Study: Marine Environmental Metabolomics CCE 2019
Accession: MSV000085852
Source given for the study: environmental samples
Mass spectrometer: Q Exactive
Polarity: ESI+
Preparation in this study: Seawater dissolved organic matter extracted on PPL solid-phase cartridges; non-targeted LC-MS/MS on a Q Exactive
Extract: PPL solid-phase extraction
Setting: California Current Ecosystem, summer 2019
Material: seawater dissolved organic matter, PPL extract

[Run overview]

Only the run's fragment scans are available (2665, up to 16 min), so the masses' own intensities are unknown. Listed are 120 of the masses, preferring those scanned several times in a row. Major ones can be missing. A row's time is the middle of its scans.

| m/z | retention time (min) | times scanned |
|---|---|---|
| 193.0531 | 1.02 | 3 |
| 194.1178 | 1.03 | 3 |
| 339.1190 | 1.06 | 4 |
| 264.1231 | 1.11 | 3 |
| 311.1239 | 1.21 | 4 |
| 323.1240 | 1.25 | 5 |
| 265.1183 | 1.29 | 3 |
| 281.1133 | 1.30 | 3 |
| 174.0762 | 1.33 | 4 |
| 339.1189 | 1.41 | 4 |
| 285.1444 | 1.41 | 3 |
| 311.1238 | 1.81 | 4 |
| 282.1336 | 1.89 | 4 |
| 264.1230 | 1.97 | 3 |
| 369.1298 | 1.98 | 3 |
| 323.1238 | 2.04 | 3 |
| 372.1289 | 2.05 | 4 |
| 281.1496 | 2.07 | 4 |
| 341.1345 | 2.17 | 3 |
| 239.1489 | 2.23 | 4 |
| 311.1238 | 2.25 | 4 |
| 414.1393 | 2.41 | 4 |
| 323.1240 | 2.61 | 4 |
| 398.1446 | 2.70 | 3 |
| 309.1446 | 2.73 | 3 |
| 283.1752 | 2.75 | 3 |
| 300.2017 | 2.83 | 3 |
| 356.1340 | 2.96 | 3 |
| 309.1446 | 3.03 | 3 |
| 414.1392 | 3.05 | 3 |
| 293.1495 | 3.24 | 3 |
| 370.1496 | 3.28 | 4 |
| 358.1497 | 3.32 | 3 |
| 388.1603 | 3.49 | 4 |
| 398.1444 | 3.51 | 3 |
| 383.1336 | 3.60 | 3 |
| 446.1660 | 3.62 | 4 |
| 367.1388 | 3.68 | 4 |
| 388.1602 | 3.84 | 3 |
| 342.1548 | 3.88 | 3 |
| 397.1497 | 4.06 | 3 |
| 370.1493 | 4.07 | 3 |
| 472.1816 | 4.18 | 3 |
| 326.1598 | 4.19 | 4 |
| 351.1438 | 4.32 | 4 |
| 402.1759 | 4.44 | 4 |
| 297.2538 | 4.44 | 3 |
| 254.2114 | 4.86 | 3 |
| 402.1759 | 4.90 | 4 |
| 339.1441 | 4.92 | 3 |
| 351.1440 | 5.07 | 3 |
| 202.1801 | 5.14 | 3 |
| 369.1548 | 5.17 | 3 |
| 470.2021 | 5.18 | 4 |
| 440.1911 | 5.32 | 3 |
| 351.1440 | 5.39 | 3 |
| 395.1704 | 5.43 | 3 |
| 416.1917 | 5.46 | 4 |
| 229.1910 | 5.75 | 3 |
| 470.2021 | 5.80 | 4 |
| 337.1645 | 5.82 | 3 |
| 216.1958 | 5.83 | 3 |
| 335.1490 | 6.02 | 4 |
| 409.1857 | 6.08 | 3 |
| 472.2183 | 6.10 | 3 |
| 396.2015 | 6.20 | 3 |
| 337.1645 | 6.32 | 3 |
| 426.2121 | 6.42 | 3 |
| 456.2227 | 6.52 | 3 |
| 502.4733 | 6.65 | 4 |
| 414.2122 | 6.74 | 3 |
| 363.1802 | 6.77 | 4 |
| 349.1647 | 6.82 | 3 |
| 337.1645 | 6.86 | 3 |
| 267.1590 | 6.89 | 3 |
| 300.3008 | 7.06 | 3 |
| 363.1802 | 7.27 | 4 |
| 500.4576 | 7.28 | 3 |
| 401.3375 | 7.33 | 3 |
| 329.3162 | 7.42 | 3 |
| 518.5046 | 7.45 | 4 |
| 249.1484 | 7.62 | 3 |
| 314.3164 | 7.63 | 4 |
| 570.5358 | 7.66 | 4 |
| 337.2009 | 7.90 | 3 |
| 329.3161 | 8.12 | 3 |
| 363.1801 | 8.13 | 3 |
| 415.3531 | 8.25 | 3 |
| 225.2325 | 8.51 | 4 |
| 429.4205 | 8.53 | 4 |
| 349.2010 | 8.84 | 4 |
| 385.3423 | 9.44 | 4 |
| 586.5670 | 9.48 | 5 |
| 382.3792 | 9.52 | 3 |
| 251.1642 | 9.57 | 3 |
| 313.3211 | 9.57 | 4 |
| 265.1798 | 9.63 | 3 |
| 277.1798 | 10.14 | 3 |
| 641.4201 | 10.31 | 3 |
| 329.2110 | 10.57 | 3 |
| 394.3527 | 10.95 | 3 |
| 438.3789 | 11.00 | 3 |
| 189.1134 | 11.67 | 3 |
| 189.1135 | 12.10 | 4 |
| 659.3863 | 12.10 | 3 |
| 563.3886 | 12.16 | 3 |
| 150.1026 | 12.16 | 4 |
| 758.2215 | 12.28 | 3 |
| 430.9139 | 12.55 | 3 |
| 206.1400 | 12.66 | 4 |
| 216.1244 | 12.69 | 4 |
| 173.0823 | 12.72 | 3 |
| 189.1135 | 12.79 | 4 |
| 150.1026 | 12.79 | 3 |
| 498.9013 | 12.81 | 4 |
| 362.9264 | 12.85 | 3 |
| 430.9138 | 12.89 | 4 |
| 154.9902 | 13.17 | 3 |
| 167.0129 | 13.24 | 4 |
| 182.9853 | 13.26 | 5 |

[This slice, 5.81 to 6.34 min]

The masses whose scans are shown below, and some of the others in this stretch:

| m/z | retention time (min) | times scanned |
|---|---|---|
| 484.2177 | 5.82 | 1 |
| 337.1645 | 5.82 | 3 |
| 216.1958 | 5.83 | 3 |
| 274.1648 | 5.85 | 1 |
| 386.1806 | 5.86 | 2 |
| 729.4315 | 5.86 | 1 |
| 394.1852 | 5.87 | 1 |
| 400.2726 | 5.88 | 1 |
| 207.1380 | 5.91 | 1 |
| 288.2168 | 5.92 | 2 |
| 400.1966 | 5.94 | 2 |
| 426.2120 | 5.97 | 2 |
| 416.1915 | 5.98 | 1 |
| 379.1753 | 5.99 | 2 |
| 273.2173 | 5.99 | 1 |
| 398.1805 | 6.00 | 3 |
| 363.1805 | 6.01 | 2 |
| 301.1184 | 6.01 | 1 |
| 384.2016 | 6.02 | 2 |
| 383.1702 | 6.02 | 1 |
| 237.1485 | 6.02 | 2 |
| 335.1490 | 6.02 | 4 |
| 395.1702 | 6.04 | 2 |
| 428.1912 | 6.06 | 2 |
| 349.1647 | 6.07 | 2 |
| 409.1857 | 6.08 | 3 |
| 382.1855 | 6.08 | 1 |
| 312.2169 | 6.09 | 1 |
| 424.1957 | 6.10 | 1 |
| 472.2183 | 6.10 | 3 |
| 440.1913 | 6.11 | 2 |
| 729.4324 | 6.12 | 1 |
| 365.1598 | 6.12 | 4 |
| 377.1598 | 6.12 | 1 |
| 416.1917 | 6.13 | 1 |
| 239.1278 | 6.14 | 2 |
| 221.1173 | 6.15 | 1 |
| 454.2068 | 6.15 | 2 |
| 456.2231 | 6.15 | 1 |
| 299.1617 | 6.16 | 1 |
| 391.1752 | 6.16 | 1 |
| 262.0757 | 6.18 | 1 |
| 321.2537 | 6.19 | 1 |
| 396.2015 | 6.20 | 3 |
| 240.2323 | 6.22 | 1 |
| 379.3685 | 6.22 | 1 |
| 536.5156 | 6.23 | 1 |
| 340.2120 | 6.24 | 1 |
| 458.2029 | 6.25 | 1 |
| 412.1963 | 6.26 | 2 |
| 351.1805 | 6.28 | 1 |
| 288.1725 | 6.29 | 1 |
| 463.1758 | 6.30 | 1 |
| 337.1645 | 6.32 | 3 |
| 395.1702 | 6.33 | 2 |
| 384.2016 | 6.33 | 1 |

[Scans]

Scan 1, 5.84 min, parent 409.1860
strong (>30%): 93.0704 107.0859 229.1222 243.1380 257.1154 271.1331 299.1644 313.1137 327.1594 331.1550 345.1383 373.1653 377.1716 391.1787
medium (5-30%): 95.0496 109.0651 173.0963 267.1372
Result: Likely formula C21H28O8 ([M+H]+, ion C21H29O8+). (p = 0.94).
Peak formulas, by exact mass:
- 93.0704: C7H9+
- 95.0496: C6H7O+
- 107.0859: C8H11+
- 109.0651: C7H9O+
- 173.0963: C12H13O+
- 229.1222: C15H17O2+
- 243.1380: C16H19O2+
- 271.1331: C17H19O3+
- 299.1644: C19H23O3+
- 327.1594: C20H23O4+
- 331.1550: C19H23O5+ loss of C2H6O3
- 373.1653: C21H25O6+ loss of 2 H2O

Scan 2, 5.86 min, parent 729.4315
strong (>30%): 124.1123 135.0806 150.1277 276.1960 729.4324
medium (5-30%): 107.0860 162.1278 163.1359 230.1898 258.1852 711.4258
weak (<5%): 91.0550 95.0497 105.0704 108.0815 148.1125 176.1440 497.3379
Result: Best ion formula, uncertain: C40H61N2O10+. (p = 0.56).
Peak formulas, by exact mass:
- 91.0550: C7H7+
- 95.0497: C6H7O+
- 105.0704: C8H9+
- 107.0860: C8H11+
- 108.0815: C7H10N+
- 124.1123: C8H14N+
- 135.0806: C9H11O+
- 148.1125: C10H14N+
- 150.1277: C10H16N+
- 162.1278: C11H16N+
- 163.1359: C11H17N+•
- 176.1440: C12H18N+
- 258.1852: C17H24NO+
- 276.1960: C17H26NO2+
- 497.3379: C30H45N2O4+
- 711.4258: C40H59N2O9+ loss of H2O
- 729.4324: C40H61N2O10+ (precursor)

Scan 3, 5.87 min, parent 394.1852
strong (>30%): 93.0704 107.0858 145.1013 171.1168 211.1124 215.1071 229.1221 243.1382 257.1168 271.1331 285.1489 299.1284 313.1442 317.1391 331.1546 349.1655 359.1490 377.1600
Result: Best ion formula, uncertain: C20H28NO7+. This scan alone may not settle the call. (p = 0.79).
Peak formulas, by exact mass:
- 93.0704: C7H9+
- 107.0858: C8H11+
- 171.1168: C13H15+
- 211.1124: C15H15O+
- 215.1071: C14H15O2+
- 229.1221: C15H17O2+
- 243.1382: C16H19O2+
- 271.1331: C17H19O3+
- 285.1489: C18H21O3+
- 299.1284: C18H19O4+
- 313.1442: C19H21O4+
- 317.1391: C18H21O5+ loss of C2H7NO2
- 331.1546: C19H23O5+ loss of CH5NO2
- 349.1655: C19H25O6+ loss of CH3NO
- 359.1490: C20H23O6+ loss of H2O + NH3
- 377.1600: C20H25O7+ loss of NH3

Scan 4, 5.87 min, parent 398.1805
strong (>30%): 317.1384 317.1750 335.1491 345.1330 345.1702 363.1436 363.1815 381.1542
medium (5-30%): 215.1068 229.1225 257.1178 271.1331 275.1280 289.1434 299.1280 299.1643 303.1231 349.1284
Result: Likely formula C19H24O8 ([M+NH4]+, ion C19H28NO8+). (p = 0.98).
Peak formulas, by exact mass:
- 215.1068: C14H15O2+
- 229.1225: C15H17O2+
- 257.1178: C16H17O3+
- 271.1331: C17H19O3+
- 275.1280: C16H19O4+
- 289.1434: C17H21O4+
- 299.1280: C18H19O4+
- 303.1231: C17H19O5+
- 317.1384: C18H21O5+
- 335.1491: C18H23O6+ loss of CH5NO2
- 349.1284: C18H21O7+

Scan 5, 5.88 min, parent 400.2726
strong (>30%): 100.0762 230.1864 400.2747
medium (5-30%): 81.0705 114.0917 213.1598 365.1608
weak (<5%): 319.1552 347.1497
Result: Small ions: 114.0917 C6H12NO+, 100.0762 C5H10NO+, 81.0705 C6H9+. Ranked ion formulas (unconfirmed): C21H39ClN3O2+ 0.13. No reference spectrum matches.

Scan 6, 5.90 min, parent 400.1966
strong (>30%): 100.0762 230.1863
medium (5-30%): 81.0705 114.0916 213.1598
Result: Best ion formula, uncertain: C19H30NO8+. (p = 0.90).
Peak formulas, by exact mass:
- 81.0705: C6H9+

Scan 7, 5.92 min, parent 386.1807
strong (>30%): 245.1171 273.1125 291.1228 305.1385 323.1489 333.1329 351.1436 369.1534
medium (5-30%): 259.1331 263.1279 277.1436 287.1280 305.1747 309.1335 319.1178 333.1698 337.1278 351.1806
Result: Likely formula C18H24O8 ([M+NH4]+, ion C18H28NO8+). (p = 0.98).
Peak formulas, by exact mass:
- 245.1171: C15H17O3+
- 259.1331: C16H19O3+
- 263.1279: C15H19O4+
- 273.1125: C16H17O4+
- 277.1436: C16H21O4+
- 287.1280: C17H19O4+
- 291.1228: C16H19O5+
- 305.1385: C17H21O5+
- 309.1335: C16H21O6+ loss of C2H7NO2
- 319.1178: C17H19O6+

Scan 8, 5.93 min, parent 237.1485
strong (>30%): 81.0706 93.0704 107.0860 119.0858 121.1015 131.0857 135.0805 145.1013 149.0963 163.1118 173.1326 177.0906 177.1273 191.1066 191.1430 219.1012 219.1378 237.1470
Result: Mass differences fit H2O to 219.1378, C2H6O to 191.1066, C2H4O2 to 177.1273, CH2O2 + H2O to 173.1326. Small ions: 173.1326 C13H17+, 163.1118 C11H15O+, 149.0963 C10H13O+, 135.0805 C9H11O+, 131.0857 C10H11+, 121.1015 C9H13+, 119.0858 C9H11+, 107.0860 C8H11+, 93.0704 C7H9+, 81.0706 C6H9+. Formula: undetermined. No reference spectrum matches.

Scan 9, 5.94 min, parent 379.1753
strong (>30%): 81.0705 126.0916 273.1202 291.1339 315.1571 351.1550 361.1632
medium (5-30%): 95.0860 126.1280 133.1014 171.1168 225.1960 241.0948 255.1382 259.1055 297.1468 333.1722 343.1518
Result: Likely formula C20H26O7 ([M+H]+, ion C20H27O7+).

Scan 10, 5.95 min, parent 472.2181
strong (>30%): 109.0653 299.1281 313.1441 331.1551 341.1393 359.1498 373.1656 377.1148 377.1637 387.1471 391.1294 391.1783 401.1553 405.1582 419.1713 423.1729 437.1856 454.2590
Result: Likely formula C22H30O10 ([M+NH4]+, ion C22H34NO10+).

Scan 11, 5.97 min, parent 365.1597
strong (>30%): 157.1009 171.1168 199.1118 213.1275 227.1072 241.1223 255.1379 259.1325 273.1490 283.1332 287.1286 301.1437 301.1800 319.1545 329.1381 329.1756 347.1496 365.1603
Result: Likely formula C19H24O7 ([M+H]+, ion C19H25O7+). (p = 0.89).
Peak formulas, by exact mass:
- 157.1009: C12H13+
- 171.1168: C13H15+
- 199.1118: C14H15O+
- 213.1275: C15H17O+
- 227.1072: C15H15O2+
- 241.1223: C16H17O2+
- 255.1379: C17H19O2+
- 273.1490: C17H21O3+ loss of C2H4O4
- 283.1332: C18H19O3+
- 287.1286: C17H19O4+ loss of C2H6O3
- 301.1437: C18H21O4+ loss of CH2O2 + H2O
- 319.1545: C18H23O5+ loss of CH2O2
- 347.1496: C19H23O6+ loss of H2O
- 365.1603: C19H25O7+ (precursor)

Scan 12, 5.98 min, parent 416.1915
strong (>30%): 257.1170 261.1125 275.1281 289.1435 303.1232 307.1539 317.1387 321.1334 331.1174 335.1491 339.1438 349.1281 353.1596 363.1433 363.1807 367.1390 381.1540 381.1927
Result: Likely formula C19H26O9 ([M+NH4]+, ion C19H30NO9+). (p = 0.92).
Peak formulas, by exact mass:
- 275.1281: C16H19O4+
- 289.1435: C17H21O4+
- 303.1232: C17H19O5+
- 317.1387: C18H21O5+
- 321.1334: C17H21O6+
- 335.1491: C18H23O6+
- 353.1596: C18H25O7+ loss of CH5NO2
- 367.1390: C18H23O8+

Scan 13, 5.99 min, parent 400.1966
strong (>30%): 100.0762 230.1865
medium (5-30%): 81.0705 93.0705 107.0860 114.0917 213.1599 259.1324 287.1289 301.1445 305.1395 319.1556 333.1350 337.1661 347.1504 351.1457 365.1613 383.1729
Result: Best ion formula, uncertain: C19H30NO8+. (p = 0.90).
Peak formulas, by exact mass:
- 81.0705: C6H9+
- 93.0705: C7H9+
- 107.0860: C8H11+
- 287.1289: C17H19O4+
- 301.1445: C18H21O4+
- 305.1395: C17H21O5+
- 319.1556: C18H23O5+
- 333.1350: C18H21O6+
- 337.1661: C18H25O6+ loss of CH5NO2
- 347.1504: C19H23O6+ loss of 2 H2O + NH3
- 351.1457: C18H23O7+
- 365.1613: C19H25O7+ loss of H2O + NH3

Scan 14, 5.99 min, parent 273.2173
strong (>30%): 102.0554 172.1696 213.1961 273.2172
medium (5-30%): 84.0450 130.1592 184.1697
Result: Likely formula C14H28N2O3 ([M+H]+, ion C14H29N2O3+). (p = 0.99). Likely class: Carboxylic acids and derivatives.
Candidates for C14H28N2O3 [M+H]+, with the chance of each:
- CCCCCCCCNC(=O)CCNCCC(=O)O (in silico): 0.17
- none of these: 0.83
Peak formulas, by exact mass:
- 84.0450: C4H6NO+
- 102.0554: C4H8NO2+
- 130.1592: C8H20N+
- 172.1696: C10H22NO+
- 184.1697: C11H22NO+ loss of C3H7NO2
- 213.1961: C12H25N2O+ loss of C2H4O2
- 273.2172: C14H29N2O3+ (precursor)

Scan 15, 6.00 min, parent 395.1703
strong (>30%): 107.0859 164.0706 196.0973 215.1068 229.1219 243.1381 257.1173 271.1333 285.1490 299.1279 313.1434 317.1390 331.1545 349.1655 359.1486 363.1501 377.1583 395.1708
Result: Likely formula C20H26O8 ([M+H]+, ion C20H27O8+). (p = 0.95).
Peak formulas, by exact mass:
- 107.0859: C8H11+
- 215.1068: C14H15O2+
- 243.1381: C16H19O2+
- 257.1173: C16H17O3+
- 271.1333: C17H19O3+
- 285.1490: C18H21O3+
- 299.1279: C18H19O4+
- 317.1390: C18H21O5+ loss of C2H6O3
- 331.1545: C19H23O5+ loss of CH2O2 + H2O
- 349.1655: C19H25O6+ loss of CH2O2
- 395.1708: C20H27O8+ (precursor)

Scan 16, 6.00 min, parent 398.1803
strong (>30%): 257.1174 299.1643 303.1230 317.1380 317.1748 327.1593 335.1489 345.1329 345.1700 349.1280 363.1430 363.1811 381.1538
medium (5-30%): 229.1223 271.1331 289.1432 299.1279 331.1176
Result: Likely formula C19H24O8 ([M+NH4]+, ion C19H28NO8+).

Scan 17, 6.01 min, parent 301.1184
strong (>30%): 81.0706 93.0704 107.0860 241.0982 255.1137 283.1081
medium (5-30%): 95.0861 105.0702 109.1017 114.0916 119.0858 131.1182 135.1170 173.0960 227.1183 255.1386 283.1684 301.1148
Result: C16H17N2O4+ fits the precursor's mass; [M+H]+ of C16H16N2O4. Structure not assigned.
Peak formulas, by exact mass:
- 81.0706: C6H9+
- 93.0704: C7H9+
- 95.0861: C7H11+
- 105.0702: C8H9+
- 107.0860: C8H11+
- 109.1017: C8H13+
- 114.0916: C6H12NO+
- 119.0858: C9H11+
- 173.0960: C12H13O+
- 227.1183: C14H15N2O+ loss of C2H2O3
- 241.0982: C14H13N2O2+ loss of C2H4O2
- 255.1137: C15H15N2O2+ loss of CH2O2
- 283.1081: C16H15N2O3+ loss of H2O

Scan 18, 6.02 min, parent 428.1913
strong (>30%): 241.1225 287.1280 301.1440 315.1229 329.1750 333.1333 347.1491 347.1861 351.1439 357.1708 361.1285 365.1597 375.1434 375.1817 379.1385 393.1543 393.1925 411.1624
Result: Likely formula C20H26O9 ([M+NH4]+, ion C20H30NO9+). (p = 0.96).
Peak formulas, by exact mass:
- 287.1280: C17H19O4+
- 301.1440: C18H21O4+
- 315.1229: C18H19O5+
- 347.1491: C19H23O6+
- 351.1439: C18H23O7+ loss of C2H7NO2
- 361.1285: C19H21O7+
- 365.1597: C19H25O7+ loss of CH5NO2

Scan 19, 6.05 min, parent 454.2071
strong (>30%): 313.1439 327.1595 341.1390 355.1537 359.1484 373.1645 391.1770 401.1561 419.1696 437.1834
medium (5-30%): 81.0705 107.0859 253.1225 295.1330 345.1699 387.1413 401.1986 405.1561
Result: Likely formula C22H28O9 ([M+NH4]+, ion C22H32NO9+). (p = 0.95).
Peak formulas, by exact mass:
- 81.0705: C6H9+
- 107.0859: C8H11+
- 295.1330: C19H19O3+
- 313.1439: C19H21O4+
- 327.1595: C20H23O4+
- 341.1390: C20H21O5+
- 345.1699: C20H25O5+
- 391.1770: C21H27O7+ loss of CH5NO2
- 405.1561: C21H25O8+

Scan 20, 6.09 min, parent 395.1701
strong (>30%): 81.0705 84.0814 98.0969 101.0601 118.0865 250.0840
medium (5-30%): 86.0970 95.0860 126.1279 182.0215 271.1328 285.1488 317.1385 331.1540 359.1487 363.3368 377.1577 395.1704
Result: Mass differences fit CH2O2 + H2O to 331.1540. Small ions: 126.1279 C8H16N+, 118.0865 C5H12NO2+, 101.0601 C5H9O2+, 98.0969 C6H12N+, 95.0860 C7H11+, 86.0970 C5H12N+, 84.0814 C5H10N+, 81.0705 C6H9+. Formula: undetermined. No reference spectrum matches.

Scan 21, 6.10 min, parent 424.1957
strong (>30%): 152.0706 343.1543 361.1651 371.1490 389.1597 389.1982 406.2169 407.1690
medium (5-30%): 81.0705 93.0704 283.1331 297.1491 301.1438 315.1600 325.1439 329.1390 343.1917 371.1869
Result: The ion is C21H30NO8+. (p = 0.99).
Peak formulas, by exact mass:
- 81.0705: C6H9+
- 93.0704: C7H9+
- 152.0706: C8H10NO2+
- 283.1331: C18H19O3+
- 297.1491: C19H21O3+
- 301.1438: C18H21O4+
- 315.1600: C19H23O4+
- 325.1439: C20H21O4+
- 329.1390: C19H21O5+
- 343.1543: C20H23O5+
- 361.1651: C20H25O6+ loss of CH5NO2
- 371.1490: C21H23O6+ loss of 2 H2O + NH3
- 389.1597: C21H25O7+ loss of H2O + NH3

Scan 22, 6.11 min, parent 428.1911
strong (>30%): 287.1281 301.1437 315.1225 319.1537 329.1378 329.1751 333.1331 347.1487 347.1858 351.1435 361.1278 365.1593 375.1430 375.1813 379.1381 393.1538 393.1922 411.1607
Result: Likely formula C20H26O9 ([M+NH4]+, ion C20H30NO9+).

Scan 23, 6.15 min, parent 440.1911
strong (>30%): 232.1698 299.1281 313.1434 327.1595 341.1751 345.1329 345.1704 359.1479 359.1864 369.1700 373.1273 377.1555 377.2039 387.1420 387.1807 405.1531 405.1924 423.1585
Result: The ion is C21H30NO9+. This scan alone may not settle the call.

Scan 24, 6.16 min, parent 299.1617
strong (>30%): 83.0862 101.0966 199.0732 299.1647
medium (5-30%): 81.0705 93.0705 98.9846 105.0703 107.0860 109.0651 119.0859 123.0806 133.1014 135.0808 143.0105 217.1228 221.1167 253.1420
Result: [M+H]+ of C12H27O6P; probably Bis(2-butoxyethyl) hydrogen phosphate, CCCCOCCOP(=O)(O)OCCOCCCC or a near isomer. (p = 0.79). Likely class: Organic phosphoric acids and derivatives.
Candidates for C12H27O6P [M+H]+, with the chance of each:
- Bis(2-butoxyethyl) hydrogen phosphate, CCCCOCCOP(=O)(O)OCCOCCCC: 0.27
- none of these: 0.73
Peak formulas, by exact mass:
- 81.0705: C6H9+
- 83.0862: C6H11+
- 93.0705: C7H9+
- 98.9846: H4O4P+
- 101.0966: C6H13O+
- 105.0703: C8H9+
- 107.0860: C8H11+
- 109.0651: C7H9O+
- 119.0859: C9H11+
- 123.0806: C8H11O+
- 133.1014: C10H13+
- 135.0808: C9H11O+
- 143.0105: C2H8O5P+
- 199.0732: C6H16O5P+
- 299.1647: C12H28O6P+ (precursor)

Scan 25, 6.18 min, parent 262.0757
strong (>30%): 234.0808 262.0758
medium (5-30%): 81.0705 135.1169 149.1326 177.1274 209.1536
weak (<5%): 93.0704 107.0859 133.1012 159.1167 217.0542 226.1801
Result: Mass differences fit CO to 234.0808. Small ions: 133.1012 C10H13+, 107.0859 C8H11+, 93.0704 C7H9+, 81.0705 C6H9+. Formula: undetermined. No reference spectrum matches.

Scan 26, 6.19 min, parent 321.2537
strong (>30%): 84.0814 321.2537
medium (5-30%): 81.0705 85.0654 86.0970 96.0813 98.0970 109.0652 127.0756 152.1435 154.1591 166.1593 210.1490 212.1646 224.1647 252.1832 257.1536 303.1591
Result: Ranked ion formulas (unconfirmed): C19H33N2O2+ 0.59. If C19H33N2O2+: assigned ions: 224.1647 C13H22NO2+, 212.1646 C12H22NO2+, 210.1490 C12H20NO2+, 166.1593 C11H20N+, 154.1591 C10H20N+, 152.1435 C10H18N+, 127.0756 C7H11O2+, 109.0652 C7H9O+, 98.0970 C6H12N+, 96.0813 C6H10N+, 86.0970 C5H12N+, 85.0654 C5H9O+, 84.0814 C5H10N+, 81.0705 C6H9+. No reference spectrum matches.

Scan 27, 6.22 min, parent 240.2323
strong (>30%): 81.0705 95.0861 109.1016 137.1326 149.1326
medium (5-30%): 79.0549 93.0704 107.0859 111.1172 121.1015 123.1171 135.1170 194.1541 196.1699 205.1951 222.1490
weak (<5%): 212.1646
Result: Likely formula C15H26O ([M+NH4]+, ion C15H30NO+). (p = 0.95).
Peak formulas, by exact mass:
- 79.0549: C6H7+
- 81.0705: C6H9+
- 93.0704: C7H9+
- 95.0861: C7H11+
- 107.0859: C8H11+
- 109.1016: C8H13+
- 111.1172: C8H15+
- 121.1015: C9H13+
- 123.1171: C9H15+
- 137.1326: C10H17+
- 196.1699: C12H22NO+ loss of C3H8
- 205.1951: C15H25+ loss of H2O + NH3

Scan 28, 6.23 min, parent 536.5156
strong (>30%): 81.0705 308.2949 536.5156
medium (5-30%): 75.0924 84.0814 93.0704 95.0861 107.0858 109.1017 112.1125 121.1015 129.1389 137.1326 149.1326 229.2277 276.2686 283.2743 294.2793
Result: Small ions: 149.1326 C11H17+, 137.1326 C10H17+, 129.1389 C7H17N2+, 121.1015 C9H13+, 112.1125 C7H14N+, 109.1017 C8H13+, 107.0858 C8H11+, 95.0861 C7H11+, 93.0704 C7H9+, 84.0814 C5H10N+, 81.0705 C6H9+, 75.0924 C3H11N2+. Ranked ion formulas (unconfirmed): C33H66N3O2+ 0.17. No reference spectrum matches.

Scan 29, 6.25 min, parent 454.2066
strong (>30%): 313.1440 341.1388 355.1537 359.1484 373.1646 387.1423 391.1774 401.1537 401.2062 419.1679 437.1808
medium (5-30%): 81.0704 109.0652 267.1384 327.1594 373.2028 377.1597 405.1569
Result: The ion is C22H32NO9+. (p = 0.95).
Peak formulas, by exact mass:
- 81.0704: C6H9+
- 109.0652: C7H9O+
- 313.1440: C19H21O4+
- 327.1594: C20H23O4+
- 341.1388: C20H21O5+
- 373.1646: C21H25O6+
- 377.1597: C20H25O7+ loss of C2H7NO2
- 391.1774: C21H27O7+ loss of CH5NO2
- 401.2062: C19H31NO8+•
- 437.1808: C22H29O9+ loss of NH3

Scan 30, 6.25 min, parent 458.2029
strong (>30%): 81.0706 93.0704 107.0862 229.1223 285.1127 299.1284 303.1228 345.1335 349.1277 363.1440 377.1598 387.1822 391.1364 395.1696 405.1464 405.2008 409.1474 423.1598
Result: The ion is C21H32NO10+. (p = 0.99).
Peak formulas, by exact mass:
- 81.0706: C6H9+
- 93.0704: C7H9+
- 107.0862: C8H11+
- 229.1223: C15H17O2+
- 299.1284: C18H19O4+
- 345.1335: C19H21O6+
- 363.1440: C19H23O7+
- 377.1598: C20H25O7+
- 405.2008: C18H31NO9+•

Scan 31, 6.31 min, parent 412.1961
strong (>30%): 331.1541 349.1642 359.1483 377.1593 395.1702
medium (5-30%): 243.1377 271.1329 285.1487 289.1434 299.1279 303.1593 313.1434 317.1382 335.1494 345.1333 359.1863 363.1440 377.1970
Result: Likely formula C20H26O8 ([M+NH4]+, ion C20H30NO8+). (p = 0.97).
Peak formulas, by exact mass:
- 243.1377: C16H19O2+
- 271.1329: C17H19O3+
- 285.1487: C18H21O3+
- 289.1434: C17H21O4+
- 299.1279: C18H19O4+
- 303.1593: C18H23O4+
- 331.1541: C19H23O5+
- 335.1494: C18H23O6+ loss of C2H7NO2
- 345.1333: C19H21O6+
- 363.1440: C19H23O7+
- 395.1702: C20H27O8+ loss of NH3

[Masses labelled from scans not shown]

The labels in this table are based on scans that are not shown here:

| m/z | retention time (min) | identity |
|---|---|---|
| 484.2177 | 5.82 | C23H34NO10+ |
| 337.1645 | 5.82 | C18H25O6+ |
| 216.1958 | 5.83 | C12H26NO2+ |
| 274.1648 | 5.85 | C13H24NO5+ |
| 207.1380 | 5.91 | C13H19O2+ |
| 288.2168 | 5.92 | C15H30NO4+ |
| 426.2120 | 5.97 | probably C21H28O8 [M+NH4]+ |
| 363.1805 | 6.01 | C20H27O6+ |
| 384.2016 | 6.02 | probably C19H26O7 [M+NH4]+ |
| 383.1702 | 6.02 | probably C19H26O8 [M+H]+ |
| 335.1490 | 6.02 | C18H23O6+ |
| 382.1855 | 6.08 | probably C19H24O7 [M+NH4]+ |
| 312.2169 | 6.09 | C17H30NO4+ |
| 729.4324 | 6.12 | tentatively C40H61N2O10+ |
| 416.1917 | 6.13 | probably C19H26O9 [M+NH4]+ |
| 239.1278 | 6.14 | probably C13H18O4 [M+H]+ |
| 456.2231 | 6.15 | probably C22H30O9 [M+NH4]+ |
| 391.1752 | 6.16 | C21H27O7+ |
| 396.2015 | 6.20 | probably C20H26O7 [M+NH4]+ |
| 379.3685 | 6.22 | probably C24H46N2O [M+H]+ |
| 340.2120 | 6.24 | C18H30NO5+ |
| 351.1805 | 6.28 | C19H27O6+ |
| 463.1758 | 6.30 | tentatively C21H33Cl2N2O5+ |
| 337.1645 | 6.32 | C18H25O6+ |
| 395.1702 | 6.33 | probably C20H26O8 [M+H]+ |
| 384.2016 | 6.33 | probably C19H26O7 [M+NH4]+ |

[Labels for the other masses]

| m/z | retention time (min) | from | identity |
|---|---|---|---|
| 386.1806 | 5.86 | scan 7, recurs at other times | probably C18H24O8 [M+NH4]+ (perhaps background, or a peak's tail) |
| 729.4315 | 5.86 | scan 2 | tentatively C40H61N2O10+ |
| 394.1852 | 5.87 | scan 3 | tentatively C20H28NO7+ |
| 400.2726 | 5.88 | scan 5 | not assigned |
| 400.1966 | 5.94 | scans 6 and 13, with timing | probably [M+NH4]+ of the molecule that gives 383.1702 (C19H26O8) |
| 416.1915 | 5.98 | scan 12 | probably C19H26O9 [M+NH4]+ |
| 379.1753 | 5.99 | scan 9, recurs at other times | probably C20H26O7 [M+H]+ (perhaps background, or a peak's tail) |
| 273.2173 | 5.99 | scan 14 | probably C14H28N2O3 [M+H]+ |
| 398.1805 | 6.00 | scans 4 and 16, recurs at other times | probably C19H24O8 [M+NH4]+ (perhaps background, or a peak's tail) |
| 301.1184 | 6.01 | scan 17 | probably C16H16N2O4 [M+H]+ |
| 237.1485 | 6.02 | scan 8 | not assigned |
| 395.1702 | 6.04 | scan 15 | probably C20H26O8 [M+H]+ |
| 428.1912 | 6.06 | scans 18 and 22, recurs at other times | probably C20H26O9 [M+NH4]+ (perhaps background, or a peak's tail) |
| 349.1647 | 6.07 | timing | probably [M+H-H2O]+ of the molecule that gives 384.2016 (C19H26O7) |
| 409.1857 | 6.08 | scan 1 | probably C21H28O8 [M+H]+ |
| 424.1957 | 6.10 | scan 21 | C21H30NO8+ |
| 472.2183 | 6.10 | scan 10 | probably C22H30O10 [M+NH4]+ |
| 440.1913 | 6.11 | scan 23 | probably C21H30NO9+ |
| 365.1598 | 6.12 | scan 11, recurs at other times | probably C19H24O7 [M+H]+ (perhaps background, or a peak's tail) |
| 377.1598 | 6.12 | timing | probably [M+H-H2O]+ of the molecule that gives 395.1702 (C20H26O8) |
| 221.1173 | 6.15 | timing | probably [M+H-H2O]+ of the molecule that gives 239.1278 (C13H18O4) |
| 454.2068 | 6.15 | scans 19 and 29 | probably C22H28O9 [M+NH4]+ |
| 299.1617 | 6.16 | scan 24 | likely Bis(2-butoxyethyl) hydrogen phosphate or an isomer, C12H27O6P [M+H]+, usually a lab contaminant |
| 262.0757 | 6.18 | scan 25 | not assigned |
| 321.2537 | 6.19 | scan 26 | not assigned |
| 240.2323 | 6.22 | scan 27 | probably C15H26O [M+NH4]+ |
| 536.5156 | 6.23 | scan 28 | not assigned |
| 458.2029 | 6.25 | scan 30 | C21H32NO10+ |
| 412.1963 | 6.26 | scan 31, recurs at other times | probably C20H26O8 [M+NH4]+ (perhaps background, or a peak's tail) |
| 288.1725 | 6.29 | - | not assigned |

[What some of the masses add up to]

- At 6.02 min, 2 masses probably come from one molecule, C19H26O7: 384.2016 [M+NH4]+ and 349.1647 [M+H-H2O]+.
- At 6.02 min, 2 masses probably come from one molecule, C19H26O8: 383.1702 [M+H]+ and 400.1966 [M+NH4]+.
- At 6.04 min, 2 masses probably come from one molecule, C20H26O8: 395.1702 [M+H]+ and 377.1598 [M+H-H2O]+.
- At 6.14 min, 2 masses probably come from one molecule, C13H18O4: 239.1278 [M+H]+ and 221.1173 [M+H-H2O]+.